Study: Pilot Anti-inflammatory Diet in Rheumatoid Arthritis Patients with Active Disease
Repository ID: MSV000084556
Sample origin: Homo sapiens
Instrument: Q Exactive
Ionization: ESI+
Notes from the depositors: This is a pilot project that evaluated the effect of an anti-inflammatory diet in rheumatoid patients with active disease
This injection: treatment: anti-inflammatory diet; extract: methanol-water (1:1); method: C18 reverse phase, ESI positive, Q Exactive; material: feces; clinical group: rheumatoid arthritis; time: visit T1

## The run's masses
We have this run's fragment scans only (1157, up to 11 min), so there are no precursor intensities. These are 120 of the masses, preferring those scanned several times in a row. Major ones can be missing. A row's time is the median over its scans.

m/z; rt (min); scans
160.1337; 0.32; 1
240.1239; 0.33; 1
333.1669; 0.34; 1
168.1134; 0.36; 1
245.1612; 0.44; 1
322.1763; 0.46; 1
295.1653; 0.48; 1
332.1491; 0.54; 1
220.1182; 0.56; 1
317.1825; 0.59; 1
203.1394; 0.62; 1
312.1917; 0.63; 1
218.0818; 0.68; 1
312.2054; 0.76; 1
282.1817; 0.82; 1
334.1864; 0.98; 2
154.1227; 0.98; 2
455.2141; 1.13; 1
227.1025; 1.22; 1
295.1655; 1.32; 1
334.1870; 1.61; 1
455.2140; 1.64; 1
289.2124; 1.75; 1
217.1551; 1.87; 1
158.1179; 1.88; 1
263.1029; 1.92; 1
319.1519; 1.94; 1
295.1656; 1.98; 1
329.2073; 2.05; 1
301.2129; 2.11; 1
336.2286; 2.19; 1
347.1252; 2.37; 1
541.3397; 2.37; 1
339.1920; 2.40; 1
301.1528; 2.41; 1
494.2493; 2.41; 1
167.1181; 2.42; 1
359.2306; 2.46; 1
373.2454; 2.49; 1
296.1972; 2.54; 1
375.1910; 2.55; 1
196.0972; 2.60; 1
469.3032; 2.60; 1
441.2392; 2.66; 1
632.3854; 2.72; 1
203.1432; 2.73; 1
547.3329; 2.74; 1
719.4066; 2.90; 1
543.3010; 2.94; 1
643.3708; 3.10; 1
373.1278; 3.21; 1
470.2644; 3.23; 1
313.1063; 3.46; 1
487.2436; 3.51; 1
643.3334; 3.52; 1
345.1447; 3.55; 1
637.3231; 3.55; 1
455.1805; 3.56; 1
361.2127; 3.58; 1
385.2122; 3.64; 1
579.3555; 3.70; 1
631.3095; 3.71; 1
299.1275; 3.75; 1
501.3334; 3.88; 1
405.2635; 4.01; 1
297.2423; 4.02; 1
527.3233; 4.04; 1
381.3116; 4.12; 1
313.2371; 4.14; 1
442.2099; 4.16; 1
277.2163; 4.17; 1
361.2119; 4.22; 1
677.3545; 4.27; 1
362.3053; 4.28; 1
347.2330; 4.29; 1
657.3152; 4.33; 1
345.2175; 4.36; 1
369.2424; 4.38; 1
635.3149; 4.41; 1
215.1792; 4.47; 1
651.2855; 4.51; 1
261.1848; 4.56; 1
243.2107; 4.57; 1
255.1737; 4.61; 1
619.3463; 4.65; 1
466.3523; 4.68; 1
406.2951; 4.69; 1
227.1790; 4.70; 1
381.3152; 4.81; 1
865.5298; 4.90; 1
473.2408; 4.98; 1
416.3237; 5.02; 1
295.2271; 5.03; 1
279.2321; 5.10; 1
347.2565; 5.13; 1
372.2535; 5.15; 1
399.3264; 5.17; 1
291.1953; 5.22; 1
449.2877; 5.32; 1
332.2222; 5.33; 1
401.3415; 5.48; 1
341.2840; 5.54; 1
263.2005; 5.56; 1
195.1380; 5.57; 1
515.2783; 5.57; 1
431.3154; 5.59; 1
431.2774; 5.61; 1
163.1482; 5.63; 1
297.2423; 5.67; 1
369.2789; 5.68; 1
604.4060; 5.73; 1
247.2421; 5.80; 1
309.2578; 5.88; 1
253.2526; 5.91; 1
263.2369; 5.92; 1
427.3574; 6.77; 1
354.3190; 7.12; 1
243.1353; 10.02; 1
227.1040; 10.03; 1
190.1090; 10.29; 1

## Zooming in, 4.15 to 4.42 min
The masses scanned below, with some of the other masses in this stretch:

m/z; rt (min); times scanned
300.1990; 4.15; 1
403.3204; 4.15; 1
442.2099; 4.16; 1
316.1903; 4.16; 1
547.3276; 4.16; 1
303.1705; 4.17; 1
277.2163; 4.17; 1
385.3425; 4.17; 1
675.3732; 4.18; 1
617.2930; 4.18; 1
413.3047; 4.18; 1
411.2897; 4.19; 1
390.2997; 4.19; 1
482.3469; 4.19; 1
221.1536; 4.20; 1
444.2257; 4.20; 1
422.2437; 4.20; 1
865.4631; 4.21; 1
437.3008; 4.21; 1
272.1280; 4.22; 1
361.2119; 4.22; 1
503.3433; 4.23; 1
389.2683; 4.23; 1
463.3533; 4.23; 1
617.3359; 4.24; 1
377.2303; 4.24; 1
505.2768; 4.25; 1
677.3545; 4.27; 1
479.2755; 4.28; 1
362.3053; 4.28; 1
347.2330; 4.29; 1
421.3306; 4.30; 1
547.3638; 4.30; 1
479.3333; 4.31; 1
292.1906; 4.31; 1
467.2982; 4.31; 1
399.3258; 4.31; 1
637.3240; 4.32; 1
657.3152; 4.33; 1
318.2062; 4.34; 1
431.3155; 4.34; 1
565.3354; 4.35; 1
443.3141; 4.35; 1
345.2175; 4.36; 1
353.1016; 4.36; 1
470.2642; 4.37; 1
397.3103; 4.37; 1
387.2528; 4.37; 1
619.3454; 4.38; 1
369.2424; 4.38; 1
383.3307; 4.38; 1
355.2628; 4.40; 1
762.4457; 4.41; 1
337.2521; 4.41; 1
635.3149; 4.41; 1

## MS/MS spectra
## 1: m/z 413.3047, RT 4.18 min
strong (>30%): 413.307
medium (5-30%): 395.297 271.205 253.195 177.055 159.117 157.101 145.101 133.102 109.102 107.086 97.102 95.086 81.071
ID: Likely formula C27H44O5 ([M+H-2H2O]+, ion C27H41O3+).
Peaks:
413.307 C27H41O3+ precursor
395.297 C27H39O2+ (loss of H2O)
271.205 C19H27O+
253.195 C19H25+
177.055 C10H9O3+
159.117 C12H15+
157.101 C12H13+
145.101 C11H13+
133.102 C10H13+
109.102 C8H13+
107.086 C8H11+
97.102 C7H13+
95.086 C7H11+
81.071 C6H9+

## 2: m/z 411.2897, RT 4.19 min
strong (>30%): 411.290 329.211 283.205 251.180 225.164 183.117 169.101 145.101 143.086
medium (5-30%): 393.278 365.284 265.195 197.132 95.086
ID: Composition C27H39O3+; not identified further.
Peaks:
411.290 C27H39O3+ precursor
393.278 C27H37O2+ (loss of H2O)
365.284 C26H37O+ (loss of CH2O2)
329.211 C21H29O3+ (loss of C6H10)
283.205 C20H27O+
265.195 C20H25+
251.180 C19H23+
225.164 C17H21+
197.132 C15H17+
183.117 C14H15+
169.101 C13H13+
145.101 C11H13+
143.086 C11H11+
95.086 C7H11+

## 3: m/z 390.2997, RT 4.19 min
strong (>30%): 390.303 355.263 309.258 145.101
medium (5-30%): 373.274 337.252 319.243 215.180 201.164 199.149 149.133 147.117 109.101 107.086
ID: Composition C24H40NO3+; not identified further. Likely class: Steroids and steroid derivatives.
Peaks:
390.303 C24H40NO3+ precursor
373.274 C24H37O3+ (loss of NH3)
355.263 C24H35O2+ (loss of H2O + NH3)
337.252 C24H33O+ (loss of 2 H2O + NH3)
319.243 C24H31+
309.258 C23H33+
215.180 C16H23+
201.164 C15H21+
199.149 C15H19+
149.133 C11H17+
147.117 C11H15+
145.101 C11H13+
109.101 C8H13+
107.086 C8H11+

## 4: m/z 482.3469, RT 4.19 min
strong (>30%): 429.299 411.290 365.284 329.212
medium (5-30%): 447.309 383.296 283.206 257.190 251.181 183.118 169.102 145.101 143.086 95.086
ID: Likely formula C27H44O6 ([M+NH4]+, ion C27H48NO6+). Likely class: Steroids and steroid derivatives.
Peaks:
429.299 C27H41O4+ (loss of 2 H2O + NH3)
411.290 C27H39O3+
383.296 C26H39O2+
365.284 C26H37O+
257.190 C18H25O+
251.181 C19H23+
183.118 C14H15+
169.102 C13H13+
145.101 C11H13+
143.086 C11H11+
95.086 C7H11+
Candidates for C27H44O6 [M+NH4]+, with the chance of each:
Ecdysone, CC(C(O)CCC(C)(C)O)C1CCC2(O)C3=CC(=O)C4CC(O)C(O)CC4(C)C3CCC12C, p=15%
Ponasterone A, CC(C)CCC(O)C(C)(O)C1CCC2(O)C3=CC(=O)C4CC(O)C(O)CC4(C)C3CCC12C, p=8%
CC(=CCCC(C)C1CCC2C3C(O)CC4CC(O)CC(O)C4(C)C3CC(O)C12C)C(=O)O, p=3%
something else, p=74%

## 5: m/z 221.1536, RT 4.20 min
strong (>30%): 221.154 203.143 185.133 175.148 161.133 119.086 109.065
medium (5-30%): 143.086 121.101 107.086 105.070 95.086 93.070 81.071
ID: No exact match. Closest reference: Walleminone, C=C1CC(O)C(O)C(C)C(=O)CC2C1CC2(C)C ([M+H-H2O]+ 235.1693), shifted by -14.0157 (-CH2). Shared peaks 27, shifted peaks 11. That gives C14H21O2+. The link is tentative.
Peaks:
221.154 C14H21O2+ precursor
203.143 C14H19O+ (loss of H2O)
185.133 C14H17+ (loss of 2 H2O)
175.148 C13H19+ (loss of CH2O2)
161.133 C12H17+ (loss of C2H4O2)
143.086 C11H11+
121.101 C9H13+
119.086 C9H11+
109.065 C7H9O+
107.086 C8H11+
105.070 C8H9+
95.086 C7H11+
93.070 C7H9+
81.071 C6H9+

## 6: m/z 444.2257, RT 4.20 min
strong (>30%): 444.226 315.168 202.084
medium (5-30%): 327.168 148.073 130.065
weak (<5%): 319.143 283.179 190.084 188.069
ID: Best ion formula, uncertain: C25H31N3NaO3+. Likely class: Indoles and derivatives.
Peaks:
444.226 C25H31N3NaO3+ precursor
327.168 C17H24N2NaO3+
319.143 C18H20N2NaO2+
315.168 C16H24N2NaO3+
202.084 C10H13NNaO2+
190.084 C9H13NNaO2+
148.073 C7H11NNaO+
130.065 C9H8N+

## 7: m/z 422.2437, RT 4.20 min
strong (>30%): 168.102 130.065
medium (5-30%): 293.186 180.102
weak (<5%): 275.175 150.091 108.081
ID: Likely formula C25H31N3O3 ([M+H]+, ion C25H32N3O3+).
Peaks:
293.186 C16H25N2O3+
180.102 C10H14NO2+
168.102 C9H14NO2+
130.065 C9H8N+

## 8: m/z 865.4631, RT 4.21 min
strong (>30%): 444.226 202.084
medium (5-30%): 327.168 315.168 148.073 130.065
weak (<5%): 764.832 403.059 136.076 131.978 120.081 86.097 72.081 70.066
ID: Comes out with scan 7, and together they fit one molecule, C25H31N3O3, as [M+H]+ there and [2M+Na]+ here. The ion is then C50H62N6NaO6+.
Peaks:
202.084 C10H13NNaO2+
148.073 C7H11NNaO+
130.065 C9H8N+
120.081 C8H10N+
72.081 C4H10N+
70.066 C4H8N+

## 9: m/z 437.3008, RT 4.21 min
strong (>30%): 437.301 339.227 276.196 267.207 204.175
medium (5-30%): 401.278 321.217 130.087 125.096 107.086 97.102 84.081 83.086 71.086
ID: Best ion formula, uncertain: C24H41N2O5+.
Peaks:
437.301 C24H41N2O5+ precursor
339.227 C18H31N2O4+ (loss of C6H10O)
321.217 C18H29N2O3+
276.196 C17H26NO2+
267.207 C15H27N2O2+
204.175 C14H22N+
130.087 C6H12NO2+
125.096 C8H13O+
107.086 C8H11+
97.102 C7H13+
84.081 C5H10N+
83.086 C6H11+
71.086 C5H11+

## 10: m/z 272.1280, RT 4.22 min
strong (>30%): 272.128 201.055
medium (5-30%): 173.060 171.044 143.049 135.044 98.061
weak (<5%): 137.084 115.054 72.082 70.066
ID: Level 3: C16H17NO3 | [M+H]+ | Piperyline or isomer | O=C(C=CC=Cc1ccc2c(c1)OCO2)N1CCCC1. (Organoheterocyclic compounds / Benzodioxoles).
Peaks:
272.128 C16H18NO3+ precursor
201.055 C12H9O3+ (loss of C4H9N)
173.060 C11H9O2+ (loss of C5H9NO)
171.044 C11H7O2+
143.049 C10H7O+
135.044 C8H7O2+
115.054 C9H7+
98.061 C5H8NO+

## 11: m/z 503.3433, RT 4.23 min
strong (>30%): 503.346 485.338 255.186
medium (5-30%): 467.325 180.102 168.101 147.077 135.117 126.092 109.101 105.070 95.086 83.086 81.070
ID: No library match. No confident formula. Fragments with one fitting formula: 147.077 C5H11N2O3+, 135.117 C10H15+, 126.092 C7H12NO+, 109.101 C8H13+, 105.070 C8H9+, 95.086 C7H11+, 83.086 C6H11+, 81.070 C6H9+.

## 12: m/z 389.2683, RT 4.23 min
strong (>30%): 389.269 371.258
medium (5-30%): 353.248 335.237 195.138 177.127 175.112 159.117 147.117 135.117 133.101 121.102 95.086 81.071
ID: Composition C24H37O4+; not identified further. Likely class: Steroids and steroid derivatives.
Peaks:
389.269 C24H37O4+ precursor
371.258 C24H35O3+ (loss of H2O)
353.248 C24H33O2+ (loss of 2 H2O)
335.237 C24H31O+ (loss of 3 H2O)
195.138 C12H19O2+
177.127 C12H17O+
175.112 C12H15O+
159.117 C12H15+
147.117 C11H15+
135.117 C10H15+
133.101 C10H13+
121.102 C9H13+
95.086 C7H11+
81.071 C6H9+
Candidates for C24H36O4 [M+H]+, with the chance of each:
3,6-Diketocholanic acid, CC(CCC(=O)O)C1CCC2C3CC(=O)C4CC(=O)CCC4(C)C3CCC12C, p=8%
3beta-Hydroxy-7-oxochol-5-en-24-oic Acid, CC(CCC(=O)O)C1CCC2C3C(=O)C=C4CC(O)CCC4(C)C3CCC12C, p=8%
3beta-Hydroxy-11-oxo-5beta-chol-8-en-24-oic Acid, CC(CCC(=O)O)C1CCC2C3=C(C(=O)CC21C)C1(C)CCC(O)CC1CC3, p=7%
something else, p=77%

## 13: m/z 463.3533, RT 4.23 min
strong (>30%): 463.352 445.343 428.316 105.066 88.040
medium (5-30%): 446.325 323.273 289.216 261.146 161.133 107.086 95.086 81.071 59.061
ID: Best ion formula, uncertain: C27H47N2O4+. Likely class: Steroids and steroid derivatives.
Peaks:
463.352 C27H47N2O4+ precursor
445.343 C27H45N2O3+ (loss of H2O)
428.316 C27H42NO3+ (loss of H2O + NH3)
323.273 C24H35+
289.216 C19H29O2+
161.133 C12H17+
107.086 C8H11+
105.066 C3H9N2O2+
95.086 C7H11+
88.040 C3H6NO2+
81.071 C6H9+
59.061 C2H7N2+
Candidates for C27H46N2O4 [M+H]+, with the chance of each:
CC(CCC(=O)NCCC(=O)NO)C1CCC2C3C(O)CC4CCCCC4(C)C3CCC12C, p=14%
CC(NC(=O)CCC(C)C1CCC2C3C(O)CC4CCCCC4(C)C3CCC12C)C(=O)NO, p=4%
something else, p=82%

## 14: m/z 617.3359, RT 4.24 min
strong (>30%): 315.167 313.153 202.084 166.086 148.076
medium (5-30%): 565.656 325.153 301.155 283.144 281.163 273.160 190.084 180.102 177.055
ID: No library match. No confident formula.

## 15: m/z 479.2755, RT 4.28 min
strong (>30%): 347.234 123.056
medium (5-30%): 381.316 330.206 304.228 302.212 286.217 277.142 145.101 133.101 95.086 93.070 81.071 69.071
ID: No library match. Ranked ion formulas (unconfirmed): C25H39N2O7+, score 0.39. Losses from the precursor: C5H8O4 to 347.234. Fragments with one fitting formula: 145.101 C11H13+, 133.101 C10H13+, 123.056 C6H7N2O+, 95.086 C7H11+, 93.070 C7H9+, 81.071 C6H9+, 69.071 C5H9+.

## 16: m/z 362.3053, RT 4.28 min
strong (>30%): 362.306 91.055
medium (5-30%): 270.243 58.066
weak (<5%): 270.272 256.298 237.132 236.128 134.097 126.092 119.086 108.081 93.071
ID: Composition C23H40NO2+; not identified further.
Peaks:
362.306 C23H40NO2+ precursor
270.243 C16H32NO2+ (loss of C7H8)
134.097 C9H12N+
119.086 C9H11+
91.055 C7H7+
58.066 C3H8N+

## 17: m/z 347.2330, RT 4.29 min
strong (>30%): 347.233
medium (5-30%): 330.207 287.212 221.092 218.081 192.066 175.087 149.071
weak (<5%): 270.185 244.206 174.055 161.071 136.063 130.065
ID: Composition C20H31N2O3+; not identified further.
Peaks:
347.233 C20H31N2O3+ precursor
330.207 C20H28NO3+ (loss of NH3)
287.212 C18H27N2O+ (loss of C2H4O2)
270.185 C18H24NO+ (loss of C2H7NO2)
244.206 C17H26N+
221.092 C11H13N2O3+
218.081 C12H12NO3+
192.066 C10H10NO3+
175.087 C10H11N2O+
174.055 C10H8NO2+
161.071 C9H9N2O+
149.071 C8H9N2O+
136.063 C7H8N2O+•
130.065 C9H8N+

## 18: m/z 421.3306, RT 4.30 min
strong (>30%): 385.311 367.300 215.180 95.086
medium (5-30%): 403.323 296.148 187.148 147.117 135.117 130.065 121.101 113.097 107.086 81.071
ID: Composition C26H45O4+; not identified further. Likely class: Steroids and steroid derivatives.
Peaks:
403.323 C26H43O3+ (loss of H2O)
385.311 C26H41O2+ (loss of 2 H2O)
367.300 C26H39O+ (loss of 3 H2O)
215.180 C16H23+
187.148 C14H19+
147.117 C11H15+
135.117 C10H15+
121.101 C9H13+
113.097 C7H13O+
107.086 C8H11+
95.086 C7H11+
81.071 C6H9+

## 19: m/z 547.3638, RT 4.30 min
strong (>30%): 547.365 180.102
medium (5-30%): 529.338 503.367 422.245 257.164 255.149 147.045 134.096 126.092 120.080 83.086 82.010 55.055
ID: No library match. No confident formula. Fragments with one fitting formula: 126.092 C7H12NO+, 83.086 C6H11+, 55.055 C4H7+.

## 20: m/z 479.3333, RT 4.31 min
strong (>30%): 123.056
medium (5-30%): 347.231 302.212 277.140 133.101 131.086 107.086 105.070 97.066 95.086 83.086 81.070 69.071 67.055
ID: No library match. Ranked ion formulas (unconfirmed): C23H47N2O8+, score 0.32. Fragments with one fitting formula: 133.101 C10H13+, 131.086 C10H11+, 123.056 C6H7N2O+, 107.086 C8H11+, 105.070 C8H9+, 97.066 C6H9O+, 95.086 C7H11+, 83.086 C6H11+, 81.070 C6H9+, 69.071 C5H9+, 67.055 C5H7+.

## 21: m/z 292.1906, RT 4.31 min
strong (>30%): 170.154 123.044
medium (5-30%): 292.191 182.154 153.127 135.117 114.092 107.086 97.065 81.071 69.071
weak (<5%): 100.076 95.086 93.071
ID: Tentatively N-[(3,4-dihydroxyphenyl)methyl]-8-methylnon-6-enamide, CC(C)C=CCCCCC(=O)NCc1ccc(O)c(O)c1 (C17H25NO3, [M+H]+).
Peaks:
292.191 C17H26NO3+ precursor
182.154 C11H20NO+
170.154 C10H20NO+
153.127 C10H17O+
135.117 C10H15+
123.044 C7H7O2+
114.092 C6H12NO+
107.086 C8H11+
100.076 C5H10NO+
97.065 C6H9O+
95.086 C7H11+
81.071 C6H9+
69.071 C5H9+
Candidates for C17H25NO3 [M+H]+, with the chance of each:
N-[(3,4-dihydroxyphenyl)methyl]-8-methylnon-6-enamide, CC(C)C=CCCCCC(=O)NCc1ccc(O)c(O)c1, p=61%
something else, p=39%

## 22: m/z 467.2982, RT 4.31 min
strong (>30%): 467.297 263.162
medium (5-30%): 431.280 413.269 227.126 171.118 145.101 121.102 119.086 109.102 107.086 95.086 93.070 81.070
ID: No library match. No confident formula. Losses from the precursor: 2 H2O to 431.280, 3 H2O to 413.269. Fragments with one fitting formula: 171.118 C13H15+, 145.101 C11H13+, 121.102 C9H13+, 119.086 C9H11+, 109.102 C8H13+, 107.086 C8H11+, 95.086 C7H11+, 93.070 C7H9+, 81.070 C6H9+.

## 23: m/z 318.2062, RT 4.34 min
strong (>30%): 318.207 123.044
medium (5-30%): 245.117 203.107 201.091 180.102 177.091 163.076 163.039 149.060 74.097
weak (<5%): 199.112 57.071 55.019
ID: Composition C19H28NO3+; not identified further. Likely class: Phenols.
Peaks:
318.207 C19H28NO3+ precursor
245.117 C15H17O3+ (loss of C4H11N)
203.107 C13H15O2+
201.091 C13H13O2+
199.112 C14H15O+
180.102 C10H14NO2+
177.091 C11H13O2+
163.076 C10H11O2+
163.039 C9H7O3+
149.060 C9H9O2+
123.044 C7H7O2+
74.097 C4H12N+
57.071 C4H9+
55.019 C3H3O+

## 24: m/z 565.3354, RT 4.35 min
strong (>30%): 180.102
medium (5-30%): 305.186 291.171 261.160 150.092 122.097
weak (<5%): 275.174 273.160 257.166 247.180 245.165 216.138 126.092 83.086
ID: Best ion formula, uncertain: C32H45N4O5+. This scan alone may not settle the call.
Peaks:
305.186 C17H25N2O3+
291.171 C16H23N2O3+
273.160 C16H21N2O2+
261.160 C15H21N2O2+
247.180 C15H23N2O+
180.102 C10H14NO2+
150.092 C9H12NO+
126.092 C7H12NO+
122.097 C8H12N+

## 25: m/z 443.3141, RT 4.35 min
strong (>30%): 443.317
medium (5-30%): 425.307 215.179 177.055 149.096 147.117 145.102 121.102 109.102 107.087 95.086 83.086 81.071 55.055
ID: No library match. No confident formula. Fragments with one fitting formula: 149.096 C10H13O+, 147.117 C11H15+, 145.102 C11H13+, 121.102 C9H13+, 109.102 C8H13+, 95.086 C7H11+, 83.086 C6H11+, 81.071 C6H9+.

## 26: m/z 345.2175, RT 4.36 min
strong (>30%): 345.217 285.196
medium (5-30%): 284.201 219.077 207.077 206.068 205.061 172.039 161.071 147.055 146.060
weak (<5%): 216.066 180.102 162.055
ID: Likely formula C20H28N2O3 ([M+H]+, ion C20H29N2O3+).
Peaks:
345.217 C20H29N2O3+ precursor
285.196 C18H25N2O+ (loss of C2H4O2)
284.201 C19H26NO+ (loss of CH3NO2)
219.077 C11H11N2O3+
207.077 C10H11N2O3+
205.061 C10H9N2O3+
172.039 C10H6NO2+
161.071 C9H9N2O+
147.055 C8H7N2O+
146.060 C9H8NO+

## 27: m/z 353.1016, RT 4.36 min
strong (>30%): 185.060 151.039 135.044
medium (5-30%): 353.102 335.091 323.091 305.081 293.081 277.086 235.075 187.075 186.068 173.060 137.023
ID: Composition C20H17O6+; not identified further.
Peaks:
353.102 C20H17O6+ precursor
335.091 C20H15O5+ (loss of H2O)
323.091 C19H15O5+ (loss of CH2O)
305.081 C19H13O4+ (loss of CH4O2)
293.081 C18H13O4+ (loss of C2H4O2)
277.086 C18H13O3+ (loss of C2H4O3)
235.075 C16H11O2+
187.075 C12H11O2+
186.068 C12H10O2+•
185.060 C12H9O2+
173.060 C11H9O2+
151.039 C8H7O3+
137.023 C7H5O3+
135.044 C8H7O2+

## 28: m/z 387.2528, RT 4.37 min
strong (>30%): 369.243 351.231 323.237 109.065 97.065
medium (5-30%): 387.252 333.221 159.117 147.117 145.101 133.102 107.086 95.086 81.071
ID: Level 3: related to the [M+H-H2O]+ ion of Gitoxigenin, CC12CCC(O)CC1CCC1C2CCC2(C)C(C3=CC(=O)OC3)C(O)CC12O, with +CH2 (+14.0157 Da). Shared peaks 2, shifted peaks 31. That gives C24H35O4+. The formula is firmer than the structure.
Peaks:
387.252 C24H35O4+ precursor
369.243 C24H33O3+ (loss of H2O)
351.231 C24H31O2+ (loss of 2 H2O)
333.221 C24H29O+ (loss of 3 H2O)
323.237 C23H31O+ (loss of CH2O2 + H2O)
159.117 C12H15+
147.117 C11H15+
145.101 C11H13+
133.102 C10H13+
107.086 C8H11+
95.086 C7H11+
81.071 C6H9+

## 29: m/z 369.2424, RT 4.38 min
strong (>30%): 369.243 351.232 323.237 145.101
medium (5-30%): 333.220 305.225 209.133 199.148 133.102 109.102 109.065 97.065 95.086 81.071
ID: Composition C24H33O3+; not identified further. Likely class: Steroids and steroid derivatives.
Peaks:
369.243 C24H33O3+ precursor
351.232 C24H31O2+ (loss of H2O)
323.237 C23H31O+ (loss of CH2O2)
209.133 C16H17+
199.148 C15H19+
145.101 C11H13+
133.102 C10H13+
109.102 C8H13+
109.065 C7H9O+
97.065 C6H9O+
95.086 C7H11+
81.071 C6H9+

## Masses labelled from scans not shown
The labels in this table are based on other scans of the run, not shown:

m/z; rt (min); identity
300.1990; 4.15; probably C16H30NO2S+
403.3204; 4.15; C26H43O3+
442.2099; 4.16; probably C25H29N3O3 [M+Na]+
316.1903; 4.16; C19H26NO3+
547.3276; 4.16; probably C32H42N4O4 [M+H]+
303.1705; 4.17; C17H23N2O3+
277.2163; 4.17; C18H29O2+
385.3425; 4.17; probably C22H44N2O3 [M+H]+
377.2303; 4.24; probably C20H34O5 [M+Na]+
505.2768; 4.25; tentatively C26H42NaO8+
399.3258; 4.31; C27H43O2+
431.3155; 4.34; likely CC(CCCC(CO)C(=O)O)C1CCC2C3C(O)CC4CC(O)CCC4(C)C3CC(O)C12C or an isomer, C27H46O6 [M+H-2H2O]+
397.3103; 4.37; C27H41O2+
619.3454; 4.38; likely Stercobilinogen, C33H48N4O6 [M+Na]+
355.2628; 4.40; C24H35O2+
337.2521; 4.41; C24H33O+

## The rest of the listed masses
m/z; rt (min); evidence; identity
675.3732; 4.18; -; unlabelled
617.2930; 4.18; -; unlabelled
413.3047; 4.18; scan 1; probably C27H44O5 [M+H-2H2O]+
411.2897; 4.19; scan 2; C27H39O3+
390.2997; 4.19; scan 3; C24H40NO3+
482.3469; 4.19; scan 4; probably C27H44O6 [M+NH4]+
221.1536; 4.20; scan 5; C14H21O2+
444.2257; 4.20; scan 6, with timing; probably [M+Na]+ of the molecule that gives 422.2437 (C25H31N3O3)
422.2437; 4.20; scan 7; probably C25H31N3O3 [M+H]+
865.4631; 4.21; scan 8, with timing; probably [2M+Na]+ of the molecule that gives 422.2437 (C25H31N3O3)
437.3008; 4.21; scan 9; tentatively C24H41N2O5+
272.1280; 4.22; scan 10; tentatively Piperyline or an isomer, C16H17NO3 [M+H]+
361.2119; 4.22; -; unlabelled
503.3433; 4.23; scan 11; unlabelled
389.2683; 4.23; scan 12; C24H37O4+
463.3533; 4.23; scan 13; tentatively C27H47N2O4+
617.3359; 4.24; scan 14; unlabelled
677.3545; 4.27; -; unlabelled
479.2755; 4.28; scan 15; unlabelled
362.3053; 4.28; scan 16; C23H40NO2+
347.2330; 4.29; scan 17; C20H31N2O3+
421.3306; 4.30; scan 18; C26H45O4+
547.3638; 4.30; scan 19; unlabelled
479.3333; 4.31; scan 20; unlabelled
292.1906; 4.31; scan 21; tentatively N-[(3,4-dihydroxyphenyl)methyl]-8-methylnon-6-enamide, C17H25NO3 [M+H]+
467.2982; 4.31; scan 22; unlabelled
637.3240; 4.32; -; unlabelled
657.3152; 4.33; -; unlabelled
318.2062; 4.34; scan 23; C19H28NO3+
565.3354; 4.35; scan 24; tentatively C32H45N4O5+
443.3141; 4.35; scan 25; unlabelled
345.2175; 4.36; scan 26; probably C20H28N2O3 [M+H]+
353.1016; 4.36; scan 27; C20H17O6+
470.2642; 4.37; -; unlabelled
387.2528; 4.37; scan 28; C24H35O4+
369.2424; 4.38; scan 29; C24H33O3+
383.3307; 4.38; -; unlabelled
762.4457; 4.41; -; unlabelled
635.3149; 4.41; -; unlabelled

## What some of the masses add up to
- At 4.20 min, 3 masses probably come from one molecule, C25H31N3O3: 422.2437 [M+H]+, 444.2257 [M+Na]+ and 865.4631 [2M+Na]+.